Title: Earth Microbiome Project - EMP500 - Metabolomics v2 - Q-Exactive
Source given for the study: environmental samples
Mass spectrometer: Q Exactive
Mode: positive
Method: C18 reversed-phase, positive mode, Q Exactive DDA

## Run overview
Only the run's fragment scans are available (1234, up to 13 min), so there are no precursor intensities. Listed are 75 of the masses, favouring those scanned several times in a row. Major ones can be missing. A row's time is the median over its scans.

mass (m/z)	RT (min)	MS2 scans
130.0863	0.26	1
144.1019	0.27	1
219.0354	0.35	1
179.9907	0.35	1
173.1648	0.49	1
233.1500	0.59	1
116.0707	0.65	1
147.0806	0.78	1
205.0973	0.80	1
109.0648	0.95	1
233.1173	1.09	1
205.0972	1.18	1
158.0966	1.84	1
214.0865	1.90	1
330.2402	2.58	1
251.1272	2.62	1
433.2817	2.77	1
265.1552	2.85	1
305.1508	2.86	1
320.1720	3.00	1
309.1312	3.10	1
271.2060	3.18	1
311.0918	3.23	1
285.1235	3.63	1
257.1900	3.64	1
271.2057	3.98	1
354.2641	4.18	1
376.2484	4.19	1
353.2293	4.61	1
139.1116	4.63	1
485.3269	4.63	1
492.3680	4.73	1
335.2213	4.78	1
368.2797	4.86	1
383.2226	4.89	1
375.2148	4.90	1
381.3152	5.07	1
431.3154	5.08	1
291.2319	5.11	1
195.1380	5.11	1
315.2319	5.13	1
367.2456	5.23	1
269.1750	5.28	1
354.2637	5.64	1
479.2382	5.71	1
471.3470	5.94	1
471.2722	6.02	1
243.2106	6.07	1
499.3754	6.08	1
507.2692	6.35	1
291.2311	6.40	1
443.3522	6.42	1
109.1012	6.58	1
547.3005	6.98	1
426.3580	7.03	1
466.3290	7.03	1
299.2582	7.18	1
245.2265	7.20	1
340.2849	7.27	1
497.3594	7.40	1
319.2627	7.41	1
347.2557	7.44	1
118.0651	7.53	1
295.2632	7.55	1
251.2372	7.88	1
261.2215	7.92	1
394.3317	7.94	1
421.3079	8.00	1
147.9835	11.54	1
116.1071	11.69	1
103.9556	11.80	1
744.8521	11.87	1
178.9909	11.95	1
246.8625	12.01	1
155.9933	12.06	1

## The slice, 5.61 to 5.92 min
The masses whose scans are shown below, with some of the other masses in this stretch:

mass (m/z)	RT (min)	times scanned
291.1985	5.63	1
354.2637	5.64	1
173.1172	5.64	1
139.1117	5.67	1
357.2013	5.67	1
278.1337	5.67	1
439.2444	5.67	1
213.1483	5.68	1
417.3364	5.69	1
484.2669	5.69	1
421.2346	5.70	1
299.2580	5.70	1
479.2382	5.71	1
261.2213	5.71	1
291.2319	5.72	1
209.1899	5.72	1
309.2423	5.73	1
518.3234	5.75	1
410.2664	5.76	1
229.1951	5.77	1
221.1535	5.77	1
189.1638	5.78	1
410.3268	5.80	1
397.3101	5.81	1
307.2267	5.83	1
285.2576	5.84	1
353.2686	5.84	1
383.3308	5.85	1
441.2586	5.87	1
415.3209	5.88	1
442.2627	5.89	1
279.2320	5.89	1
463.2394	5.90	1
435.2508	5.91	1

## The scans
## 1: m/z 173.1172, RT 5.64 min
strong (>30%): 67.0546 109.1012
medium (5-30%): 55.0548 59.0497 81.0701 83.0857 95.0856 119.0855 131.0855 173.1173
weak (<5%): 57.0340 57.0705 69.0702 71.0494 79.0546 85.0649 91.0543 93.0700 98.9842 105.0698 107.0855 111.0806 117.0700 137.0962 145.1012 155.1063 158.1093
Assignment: The ion is C9H17O3+. (p = 1.00).
Annotated peaks: 173.1173 precursor | 119.0855 C9H11+ loss of 3 H2O | 109.1012 C8H13+ loss of CH2O2 + H2O | 95.0856 C7H11+ loss of C2H6O3 | 91.0543 C7H7+ | 83.0857 C6H11+ loss of C3H6O3 | 81.0701 C6H9+ loss of C3H8O3 | 67.0546 C5H7+ loss of C4H10O3 | 59.0497 C3H7O+ loss of C6H10O2 | 55.0548 C4H7+ loss of C5H10O3

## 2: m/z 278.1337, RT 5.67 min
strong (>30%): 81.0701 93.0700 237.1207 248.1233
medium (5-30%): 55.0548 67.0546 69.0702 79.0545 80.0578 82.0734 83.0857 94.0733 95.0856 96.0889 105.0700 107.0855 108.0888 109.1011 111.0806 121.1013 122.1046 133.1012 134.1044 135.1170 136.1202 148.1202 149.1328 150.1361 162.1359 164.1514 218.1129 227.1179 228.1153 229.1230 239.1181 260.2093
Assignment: Losses from the precursor: CH2O to 248.1233, C2H4O2 to 218.1129. Fragments with one fitting formula: 149.1328 C11H17+, 111.0806 C7H11O+, 109.1011 C8H13+, 107.0855 C8H11+, 105.0700 C8H9+, 95.0856 C7H11+, 93.0700 C7H9+, 83.0857 C6H11+, 81.0701 C6H9+, 79.0545 C6H7+, 69.0702 C5H9+, 67.0546 C5H7+. No confident formula. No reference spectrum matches.

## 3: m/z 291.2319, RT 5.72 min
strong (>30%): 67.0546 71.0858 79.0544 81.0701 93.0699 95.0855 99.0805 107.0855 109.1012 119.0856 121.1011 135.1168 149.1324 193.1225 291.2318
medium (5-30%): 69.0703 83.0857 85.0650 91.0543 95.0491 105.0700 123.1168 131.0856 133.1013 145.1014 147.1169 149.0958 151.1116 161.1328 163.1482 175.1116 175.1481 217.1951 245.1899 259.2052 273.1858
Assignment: The ion is C19H31O2+. (p = 1.00).
Annotated peaks: 291.2318 precursor | 259.2052 C18H27O+ loss of CH4O | 245.1899 C17H25O+ loss of C2H6O | 217.1951 C16H25+ loss of C3H6O2 | 193.1225 C12H17O2+ loss of C7H14 | 175.1481 C13H19+ loss of C6H12O2 | 175.1116 C12H15O+ loss of C7H16O | 163.1482 C12H19+ loss of C7H12O2 | 161.1328 C12H17+ loss of C7H14O2 | 151.1116 C10H15O+ loss of C9H16O | 149.1324 C11H17+ loss of C8H14O2 | 149.0958 C10H13O+ loss of C9H18O | 147.1169 C11H15+ loss of C8H16O2 | 145.1014 C11H13+ loss of C8H18O2 | 131.0856 C10H11+ loss of C9H20O2 | 123.1168 C9H15+ loss of C10H16O2 | 119.0856 C9H11+ loss of C10H20O2 | 109.1012 C8H13+ loss of C11H18O2 | 107.0855 C8H11+ loss of C11H20O2 | 105.0700 C8H9+ loss of C11H22O2 | 99.0805 C6H11O+ loss of C13H20O | 95.0855 C7H11+ loss of C12H20O2 | 95.0491 C6H7O+ loss of C13H24O | 93.0699 C7H9+ loss of C12H22O2 | 91.0543 C7H7+ | 85.0650 C5H9O+ | 83.0857 C6H11+ | 81.0701 C6H9+ | 79.0544 C6H7+ | 71.0858 C5H11+ | 69.0703 C5H9+ | 67.0546 C5H7+

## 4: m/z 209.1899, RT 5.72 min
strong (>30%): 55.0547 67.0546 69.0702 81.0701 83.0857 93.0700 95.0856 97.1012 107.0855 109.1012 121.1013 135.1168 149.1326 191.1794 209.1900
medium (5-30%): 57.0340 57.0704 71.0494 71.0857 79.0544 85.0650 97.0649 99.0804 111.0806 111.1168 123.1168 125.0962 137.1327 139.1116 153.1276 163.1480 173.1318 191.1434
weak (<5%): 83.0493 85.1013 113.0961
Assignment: The ion is C14H25O+. (p = 1.00). Class: Fatty Acyls.
Annotated peaks: 209.1900 precursor | 191.1794 C14H23+ loss of H2O | 163.1480 C12H19+ loss of C2H6O | 153.1276 C10H17O+ loss of C4H8 | 149.1326 C11H17+ loss of C3H8O | 139.1116 C9H15O+ loss of C5H10 | 137.1327 C10H17+ loss of C4H8O | 125.0962 C8H13O+ loss of C6H12 | 123.1168 C9H15+ loss of C5H10O | 113.0961 C7H13O+ loss of C7H12 | 111.1168 C8H15+ loss of C6H10O | 111.0806 C7H11O+ loss of C7H14 | 109.1012 C8H13+ loss of C6H12O | 107.0855 C8H11+ loss of C6H14O | 99.0804 C6H11O+ loss of C8H14 | 97.1012 C7H13+ loss of C7H12O | 97.0649 C6H9O+ loss of C8H16 | 95.0856 C7H11+ loss of C7H14O | 93.0700 C7H9+ loss of C7H16O | 85.1013 C6H13+ loss of C8H12O | 85.0650 C5H9O+ loss of C9H16 | 83.0857 C6H11+ loss of C8H14O | 83.0493 C5H7O+ loss of C9H18 | 81.0701 C6H9+ loss of C8H16O | 79.0544 C6H7+ loss of C8H18O | 71.0857 C5H11+ loss of C9H14O | 71.0494 C4H7O+ loss of C10H18 | 69.0702 C5H9+ loss of C9H16O | 67.0546 C5H7+ loss of C9H18O | 57.0704 C4H9+ loss of C10H16O | 57.0340 C3H5O+ loss of C11H20 | 55.0547 C4H7+ loss of C10H18O

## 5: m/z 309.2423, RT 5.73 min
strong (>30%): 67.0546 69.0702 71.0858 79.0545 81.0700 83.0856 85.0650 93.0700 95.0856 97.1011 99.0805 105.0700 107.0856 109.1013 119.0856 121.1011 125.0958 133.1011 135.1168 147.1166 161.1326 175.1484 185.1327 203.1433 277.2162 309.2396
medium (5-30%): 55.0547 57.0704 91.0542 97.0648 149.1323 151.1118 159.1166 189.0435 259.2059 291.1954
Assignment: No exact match. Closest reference: FA 18:1;O methyl ester ([M+H-H2O]+ 295.2632), shifted by +13.9793 (+O -H2). Ion formula C19H33O3+. Likely change: CH2 oxidized to a carbonyl. The link is tentative.
Annotated peaks: 309.2396 precursor | 277.2162 C18H29O2+ loss of CH4O | 259.2059 C18H27O+ | 175.1484 C13H19+ loss of C6H14O3 | 161.1326 C12H17+ loss of C7H16O3 | 151.1118 C10H15O+ loss of C9H18O2 | 149.1323 C11H17+ loss of C8H16O3 | 147.1166 C11H15+ loss of C8H18O3 | 125.0958 C8H13O+ loss of C11H20O2 | 119.0856 C9H11+ loss of C10H22O3 | 109.1013 C8H13+ | 107.0856 C8H11+ | 105.0700 C8H9+ | 99.0805 C6H11O+ | 97.1011 C7H13+ | 97.0648 C6H9O+ | 95.0856 C7H11+ | 93.0700 C7H9+ | 91.0542 C7H7+ | 85.0650 C5H9O+ | 83.0856 C6H11+ | 81.0700 C6H9+ | 79.0545 C6H7+ | 71.0858 C5H11+ | 69.0702 C5H9+ | 67.0546 C5H7+ | 57.0704 C4H9+ | 55.0547 C4H7+

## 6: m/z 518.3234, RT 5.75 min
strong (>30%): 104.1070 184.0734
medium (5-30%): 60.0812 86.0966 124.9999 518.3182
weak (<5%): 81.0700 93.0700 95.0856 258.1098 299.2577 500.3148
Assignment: Level 3: LPC 18:3 | C26H48NO7P | [M+H]+.
Annotated peaks: 518.3182 precursor | 184.0734 C5H15NO4P+ | 124.9999 C2H6O4P+ | 104.1070 C5H14NO+ | 86.0966 C5H12N+ | 60.0812 C3H10N+

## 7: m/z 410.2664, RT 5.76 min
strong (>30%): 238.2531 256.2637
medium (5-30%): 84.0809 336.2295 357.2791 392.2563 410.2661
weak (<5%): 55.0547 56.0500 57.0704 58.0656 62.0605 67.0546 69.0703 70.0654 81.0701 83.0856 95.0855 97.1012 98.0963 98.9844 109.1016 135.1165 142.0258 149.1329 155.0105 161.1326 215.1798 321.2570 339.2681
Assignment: Lipid LPE O-14:1 (C19H40NO6P, [M+H]+); chains and positions are not fixed. (p = 0.93).
Annotated peaks: 410.2661 precursor | 392.2563 C19H39NO5P+ loss of H2O | 336.2295 C16H35NO4P+ loss of C3H6O2 | 256.2637 C16H34NO+ loss of C3H7O5P | 238.2531 C16H32N+ loss of C3H9O6P | 155.0105 C3H8O5P+ | 84.0809 C5H10N+

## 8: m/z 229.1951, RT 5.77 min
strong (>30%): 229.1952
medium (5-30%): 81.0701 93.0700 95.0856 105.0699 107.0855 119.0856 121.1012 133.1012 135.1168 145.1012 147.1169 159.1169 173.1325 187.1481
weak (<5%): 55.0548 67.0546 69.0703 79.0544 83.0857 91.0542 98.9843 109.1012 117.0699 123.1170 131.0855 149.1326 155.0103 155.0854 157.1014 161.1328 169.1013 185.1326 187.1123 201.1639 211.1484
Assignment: The ion is C17H25+. (p = 0.99).
Annotated peaks: 229.1952 precursor | 201.1639 C15H21+ loss of C2H4 | 187.1481 C14H19+ loss of C3H6 | 185.1326 C14H17+ loss of C3H8 | 173.1325 C13H17+ loss of C4H8 | 161.1328 C12H17+ loss of C5H8 | 159.1169 C12H15+ loss of C5H10 | 157.1014 C12H13+ loss of C5H12 | 149.1326 C11H17+ loss of C6H8 | 147.1169 C11H15+ loss of C6H10 | 145.1012 C11H13+ loss of C6H12 | 131.0855 C10H11+ loss of C7H14 | 123.1170 C9H15+ loss of C8H10 | 119.0856 C9H11+ loss of C8H14 | 117.0699 C9H9+ loss of C8H16 | 109.1012 C8H13+ loss of C9H12 | 107.0855 C8H11+ loss of C9H14 | 105.0699 C8H9+ loss of C9H16 | 95.0856 C7H11+ loss of C10H14 | 93.0700 C7H9+ loss of C10H16 | 91.0542 C7H7+ loss of C10H18 | 83.0857 C6H11+ loss of C11H14 | 81.0701 C6H9+ loss of C11H16 | 79.0544 C6H7+ loss of C11H18 | 69.0703 C5H9+ loss of C12H16 | 67.0546 C5H7+ loss of C12H18 | 55.0548 C4H7+ loss of C13H18

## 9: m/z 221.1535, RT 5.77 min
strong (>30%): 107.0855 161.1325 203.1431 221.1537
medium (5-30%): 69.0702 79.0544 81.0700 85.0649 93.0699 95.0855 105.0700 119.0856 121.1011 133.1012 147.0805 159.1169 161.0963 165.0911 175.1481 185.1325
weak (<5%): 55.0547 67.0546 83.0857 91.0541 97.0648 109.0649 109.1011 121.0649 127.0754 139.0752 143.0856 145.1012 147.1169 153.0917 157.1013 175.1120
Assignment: C14H21O2+; most likely C14H20O2 as [M+H]+. No structure assigned. (p = 0.86).
Annotated peaks: 221.1537 precursor | 203.1431 C14H19O+ loss of H2O | 185.1325 C14H17+ loss of 2 H2O | 175.1481 C13H19+ loss of CH2O2 | 175.1120 C12H15O+ loss of C2H6O | 165.0911 C10H13O2+ loss of C4H8 | 161.1325 C12H17+ loss of C2H4O2 | 161.0963 C11H13O+ loss of C3H8O | 159.1169 C12H15+ loss of C2H6O2 | 147.1169 C11H15+ loss of C3H6O2 | 147.0805 C10H11O+ loss of C4H10O | 145.1012 C11H13+ loss of C3H8O2 | 143.0856 C11H11+ | 127.0754 C7H11O2+ loss of C7H10 | 119.0856 C9H11+ loss of C5H10O2 | 109.0649 C7H9O+ loss of C7H12O | 107.0855 C8H11+ loss of C6H10O2 | 105.0700 C8H9+ loss of C6H12O2 | 95.0855 C7H11+ loss of C7H10O2 | 93.0699 C7H9+ loss of C7H12O2 | 85.0649 C5H9O+ loss of C9H12O | 81.0700 C6H9+ loss of C8H12O2 | 79.0544 C6H7+ loss of C8H14O2 | 69.0702 C5H9+ loss of C9H12O2

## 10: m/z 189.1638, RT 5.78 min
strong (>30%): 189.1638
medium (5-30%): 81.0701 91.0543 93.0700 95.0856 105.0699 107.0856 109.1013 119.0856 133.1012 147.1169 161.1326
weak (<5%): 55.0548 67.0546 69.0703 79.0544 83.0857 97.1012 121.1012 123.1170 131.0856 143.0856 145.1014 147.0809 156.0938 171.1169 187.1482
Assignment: The ion is C14H21+. (p = 1.00).
Annotated peaks: 189.1638 precursor | 161.1326 C12H17+ loss of C2H4 | 147.1169 C11H15+ loss of C3H6 | 145.1014 C11H13+ loss of C3H8 | 119.0856 C9H11+ loss of C5H10 | 109.1013 C8H13+ loss of C6H8 | 107.0856 C8H11+ loss of C6H10 | 105.0699 C8H9+ loss of C6H12 | 97.1012 C7H13+ loss of C7H8 | 95.0856 C7H11+ loss of C7H10 | 93.0700 C7H9+ loss of C7H12 | 91.0543 C7H7+ loss of C7H14 | 81.0701 C6H9+ loss of C8H12 | 79.0544 C6H7+ loss of C8H14 | 69.0703 C5H9+ loss of C9H12 | 67.0546 C5H7+ loss of C9H14 | 55.0548 C4H7+ loss of C10H14

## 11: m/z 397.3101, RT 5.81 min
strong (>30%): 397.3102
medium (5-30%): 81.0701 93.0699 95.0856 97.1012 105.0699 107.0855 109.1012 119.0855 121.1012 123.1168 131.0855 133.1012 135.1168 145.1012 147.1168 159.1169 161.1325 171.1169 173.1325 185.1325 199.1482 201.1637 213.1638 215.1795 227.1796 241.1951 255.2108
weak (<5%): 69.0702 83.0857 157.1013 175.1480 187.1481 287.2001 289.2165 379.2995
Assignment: The ion is C27H41O2+. (p = 1.00).
Annotated peaks: 397.3102 precursor | 379.2995 C27H39O+ loss of H2O | 289.2165 C19H29O2+ loss of C8H12 | 287.2001 C19H27O2+ loss of C8H14 | 255.2108 C19H27+ loss of C8H14O2 | 241.1951 C18H25+ loss of C9H16O2 | 227.1796 C17H23+ loss of C10H18O2 | 215.1795 C16H23+ loss of C11H18O2 | 213.1638 C16H21+ loss of C11H20O2 | 201.1637 C15H21+ loss of C12H20O2 | 199.1482 C15H19+ loss of C12H22O2 | 187.1481 C14H19+ | 185.1325 C14H17+ | 175.1480 C13H19+ | 173.1325 C13H17+ | 171.1169 C13H15+ | 161.1325 C12H17+ | 159.1169 C12H15+ | 157.1013 C12H13+ | 147.1168 C11H15+ | 145.1012 C11H13+ | 131.0855 C10H11+ | 123.1168 C9H15+ | 119.0855 C9H11+ | 109.1012 C8H13+ | 107.0855 C8H11+ | 105.0699 C8H9+ | 97.1012 C7H13+ | 95.0856 C7H11+ | 93.0699 C7H9+ | 83.0857 C6H11+ | 81.0701 C6H9+ | 69.0702 C5H9+

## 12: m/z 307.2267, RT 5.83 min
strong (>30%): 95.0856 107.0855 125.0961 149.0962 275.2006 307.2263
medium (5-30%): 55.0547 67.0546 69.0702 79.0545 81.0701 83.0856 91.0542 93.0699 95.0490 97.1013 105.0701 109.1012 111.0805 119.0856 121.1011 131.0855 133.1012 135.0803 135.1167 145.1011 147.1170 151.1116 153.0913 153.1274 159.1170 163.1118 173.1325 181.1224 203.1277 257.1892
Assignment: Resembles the [M+H-2H2O]+ spectrum of FA 18:2;O3 (m/z 293.2111); the precursor differs by +CH2. That gives C19H31O3+. Reads as one more CH2 (methylated form or homolog). Treat the relationship as a lead only.
Annotated peaks: 307.2263 precursor | 275.2006 C18H27O2+ loss of CH4O | 257.1892 C18H25O+ | 173.1325 C13H17+ loss of C6H14O3 | 163.1118 C11H15O+ loss of C8H16O2 | 159.1170 C12H15+ loss of C7H16O3 | 151.1116 C10H15O+ loss of C9H16O2 | 149.0962 C10H13O+ loss of C9H18O2 | 147.1170 C11H15+ loss of C8H16O3 | 145.1011 C11H13+ loss of C8H18O3 | 135.0803 C9H11O+ loss of C10H20O2 | 131.0855 C10H11+ loss of C9H20O3 | 125.0961 C8H13O+ loss of C11H18O2 | 119.0856 C9H11+ loss of C10H20O3 | 111.0805 C7H11O+ loss of C12H20O2 | 109.1012 C8H13+ loss of C11H18O3 | 107.0855 C8H11+ | 105.0701 C8H9+ | 97.1013 C7H13+ | 95.0856 C7H11+ | 95.0490 C6H7O+ | 93.0699 C7H9+ | 91.0542 C7H7+ | 83.0856 C6H11+ | 81.0701 C6H9+ | 79.0545 C6H7+ | 69.0702 C5H9+ | 67.0546 C5H7+ | 55.0547 C4H7+

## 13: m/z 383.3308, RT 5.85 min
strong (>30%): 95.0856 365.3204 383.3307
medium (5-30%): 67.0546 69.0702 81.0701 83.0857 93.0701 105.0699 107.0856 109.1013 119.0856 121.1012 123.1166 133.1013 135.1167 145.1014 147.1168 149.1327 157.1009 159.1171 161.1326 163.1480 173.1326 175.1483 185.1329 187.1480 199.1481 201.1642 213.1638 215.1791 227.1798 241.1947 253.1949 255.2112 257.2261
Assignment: The ion is C27H43O+. (p = 1.00). Class: Steroids and steroid derivatives.
Annotated peaks: 383.3307 precursor | 365.3204 C27H41+ loss of H2O | 257.2261 C19H29+ loss of C8H14O | 255.2112 C19H27+ loss of C8H16O | 253.1949 C19H25+ loss of C8H18O | 241.1947 C18H25+ loss of C9H18O | 227.1798 C17H23+ loss of C10H20O | 215.1791 C16H23+ loss of C11H20O | 213.1638 C16H21+ loss of C11H22O | 201.1642 C15H21+ loss of C12H22O | 199.1481 C15H19+ loss of C12H24O | 187.1480 C14H19+ loss of C13H24O | 185.1329 C14H17+ loss of C13H26O | 175.1483 C13H19+ | 173.1326 C13H17+ | 163.1480 C12H19+ | 161.1326 C12H17+ | 159.1171 C12H15+ | 157.1009 C12H13+ | 149.1327 C11H17+ | 147.1168 C11H15+ | 145.1014 C11H13+ | 123.1166 C9H15+ | 119.0856 C9H11+ | 109.1013 C8H13+ | 107.0856 C8H11+ | 105.0699 C8H9+ | 95.0856 C7H11+ | 93.0701 C7H9+ | 83.0857 C6H11+ | 81.0701 C6H9+ | 69.0702 C5H9+ | 67.0546 C5H7+
Structure candidates, most likely first: 6% CC(C)=CCCC(C)C1CCC2C3C(O)CC4CC(O)CCC4(C)C3CC(O)C12C as [M+H-2H2O]+ | 4% 7-dehydrodesmosterol, CC(C)=CCCC(C)C1CCC2C3=CC=C4CC(O)CCC4(C)C3CCC21C as [M+H]+ | 90% something else

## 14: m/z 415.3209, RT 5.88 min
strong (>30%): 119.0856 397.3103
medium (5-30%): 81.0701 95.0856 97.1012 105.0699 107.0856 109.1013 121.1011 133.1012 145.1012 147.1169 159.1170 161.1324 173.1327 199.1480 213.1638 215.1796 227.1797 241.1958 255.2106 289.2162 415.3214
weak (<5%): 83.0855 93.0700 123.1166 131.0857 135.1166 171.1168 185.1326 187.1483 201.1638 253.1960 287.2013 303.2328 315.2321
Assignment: Neutral formula C27H46O5 ([M+H-2H2O]+); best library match trihydroxycholestanoic acid, SMILES CC(CCCC(C)C1CCC2C3C(O)CC4CC(O)CCC4(C)C3CC(O)C12C)C(=O)O. Belongs to Steroids and steroid derivatives.
Annotated peaks: 415.3214 precursor | 397.3103 C27H41O2+ loss of H2O | 315.2321 C21H31O2+ loss of C6H12O | 303.2328 C20H31O2+ loss of C7H12O | 289.2162 C19H29O2+ loss of C8H14O | 287.2013 C19H27O2+ loss of C8H16O | 255.2106 C19H27+ loss of C8H16O3 | 253.1960 C19H25+ loss of C8H18O3 | 241.1958 C18H25+ loss of C9H18O3 | 227.1797 C17H23+ loss of C10H20O3 | 215.1796 C16H23+ | 213.1638 C16H21+ | 201.1638 C15H21+ | 199.1480 C15H19+ | 187.1483 C14H19+ | 185.1326 C14H17+ | 173.1327 C13H17+ | 171.1168 C13H15+ | 161.1324 C12H17+ | 159.1170 C12H15+ | 147.1169 C11H15+ | 145.1012 C11H13+ | 131.0857 C10H11+ | 123.1166 C9H15+ | 119.0856 C9H11+ | 109.1013 C8H13+ | 107.0856 C8H11+ | 105.0699 C8H9+ | 95.0856 C7H11+

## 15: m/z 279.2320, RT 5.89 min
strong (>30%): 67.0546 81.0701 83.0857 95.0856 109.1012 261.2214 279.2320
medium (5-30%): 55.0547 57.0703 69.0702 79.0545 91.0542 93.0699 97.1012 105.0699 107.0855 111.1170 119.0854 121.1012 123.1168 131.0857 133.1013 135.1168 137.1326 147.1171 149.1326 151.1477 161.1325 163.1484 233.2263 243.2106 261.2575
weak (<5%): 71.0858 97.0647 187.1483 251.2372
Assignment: The ion is C18H31O2+. (p = 1.00). Class: Fatty Acyls.
Annotated peaks: 279.2320 precursor | 261.2214 C18H29O+ loss of H2O | 251.2372 C17H31O+ loss of CO | 243.2106 C18H27+ loss of 2 H2O | 233.2263 C17H29+ loss of CH2O2 | 163.1484 C12H19+ loss of C6H12O2 | 161.1325 C12H17+ loss of C6H14O2 | 151.1477 C11H19+ loss of C7H12O2 | 149.1326 C11H17+ loss of C7H14O2 | 147.1171 C11H15+ loss of C7H16O2 | 137.1326 C10H17+ loss of C8H14O2 | 131.0857 C10H11+ | 123.1168 C9H15+ loss of C9H16O2 | 119.0854 C9H11+ loss of C9H20O2 | 111.1170 C8H15+ loss of C10H16O2 | 109.1012 C8H13+ loss of C10H18O2 | 107.0855 C8H11+ loss of C10H20O2 | 105.0699 C8H9+ loss of C10H22O2 | 97.1012 C7H13+ loss of C11H18O2 | 97.0647 C6H9O+ loss of C12H22O | 95.0856 C7H11+ loss of C11H20O2 | 93.0699 C7H9+ loss of C11H22O2 | 91.0542 C7H7+ loss of C11H24O2 | 83.0857 C6H11+ loss of C12H20O2 | 81.0701 C6H9+ loss of C12H22O2 | 79.0545 C6H7+ | 71.0858 C5H11+ | 69.0702 C5H9+ | 67.0546 C5H7+ | 57.0703 C4H9+ | 55.0547 C4H7+

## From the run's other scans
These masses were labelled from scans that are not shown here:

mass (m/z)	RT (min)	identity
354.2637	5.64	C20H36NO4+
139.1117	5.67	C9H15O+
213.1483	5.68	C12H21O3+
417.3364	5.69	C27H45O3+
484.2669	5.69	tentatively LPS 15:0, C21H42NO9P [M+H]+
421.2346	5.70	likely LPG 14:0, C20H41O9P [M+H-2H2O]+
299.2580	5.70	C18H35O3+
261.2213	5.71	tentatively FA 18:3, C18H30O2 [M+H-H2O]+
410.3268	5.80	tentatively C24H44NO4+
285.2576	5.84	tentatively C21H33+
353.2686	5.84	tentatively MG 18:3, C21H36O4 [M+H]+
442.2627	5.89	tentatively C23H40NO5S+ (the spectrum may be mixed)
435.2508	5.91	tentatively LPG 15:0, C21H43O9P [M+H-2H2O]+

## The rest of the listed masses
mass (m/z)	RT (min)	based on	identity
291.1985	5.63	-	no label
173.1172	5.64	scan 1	C9H17O3+
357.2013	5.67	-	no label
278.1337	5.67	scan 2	no label
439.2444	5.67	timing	probably [M+H-H2O]+ of the molecule that gives 421.2346 (likely LPG 14:0)
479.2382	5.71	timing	probably [M+Na]+ of the molecule that gives 421.2346 (likely LPG 14:0)
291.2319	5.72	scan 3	C19H31O2+
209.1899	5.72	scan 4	C14H25O+
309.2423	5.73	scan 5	C19H33O3+
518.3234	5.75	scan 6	LPC 18:3, C26H48NO7P [M+H]+
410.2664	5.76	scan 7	LPE O-14:1, C19H40NO6P [M+H]+
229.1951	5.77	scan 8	C17H25+
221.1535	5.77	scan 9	probably C14H20O2 [M+H]+
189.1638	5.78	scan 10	C14H21+
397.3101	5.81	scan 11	C27H41O2+
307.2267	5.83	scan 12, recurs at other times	C19H31O3+ (perhaps background, or a peak's tail)
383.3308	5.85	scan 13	C27H43O+
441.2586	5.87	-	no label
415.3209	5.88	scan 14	putatively trihydroxycholestanoic acid, C27H46O5 [M+H-2H2O]+
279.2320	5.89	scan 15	C18H31O2+
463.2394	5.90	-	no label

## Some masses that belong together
- At 5.70 min, 3 masses probably come from one molecule, likely LPG 14:0 (C20H41O9P): 421.2346 [M+H-2H2O]+, 479.2382 [M+Na]+ and 439.2444 [M+H-H2O]+.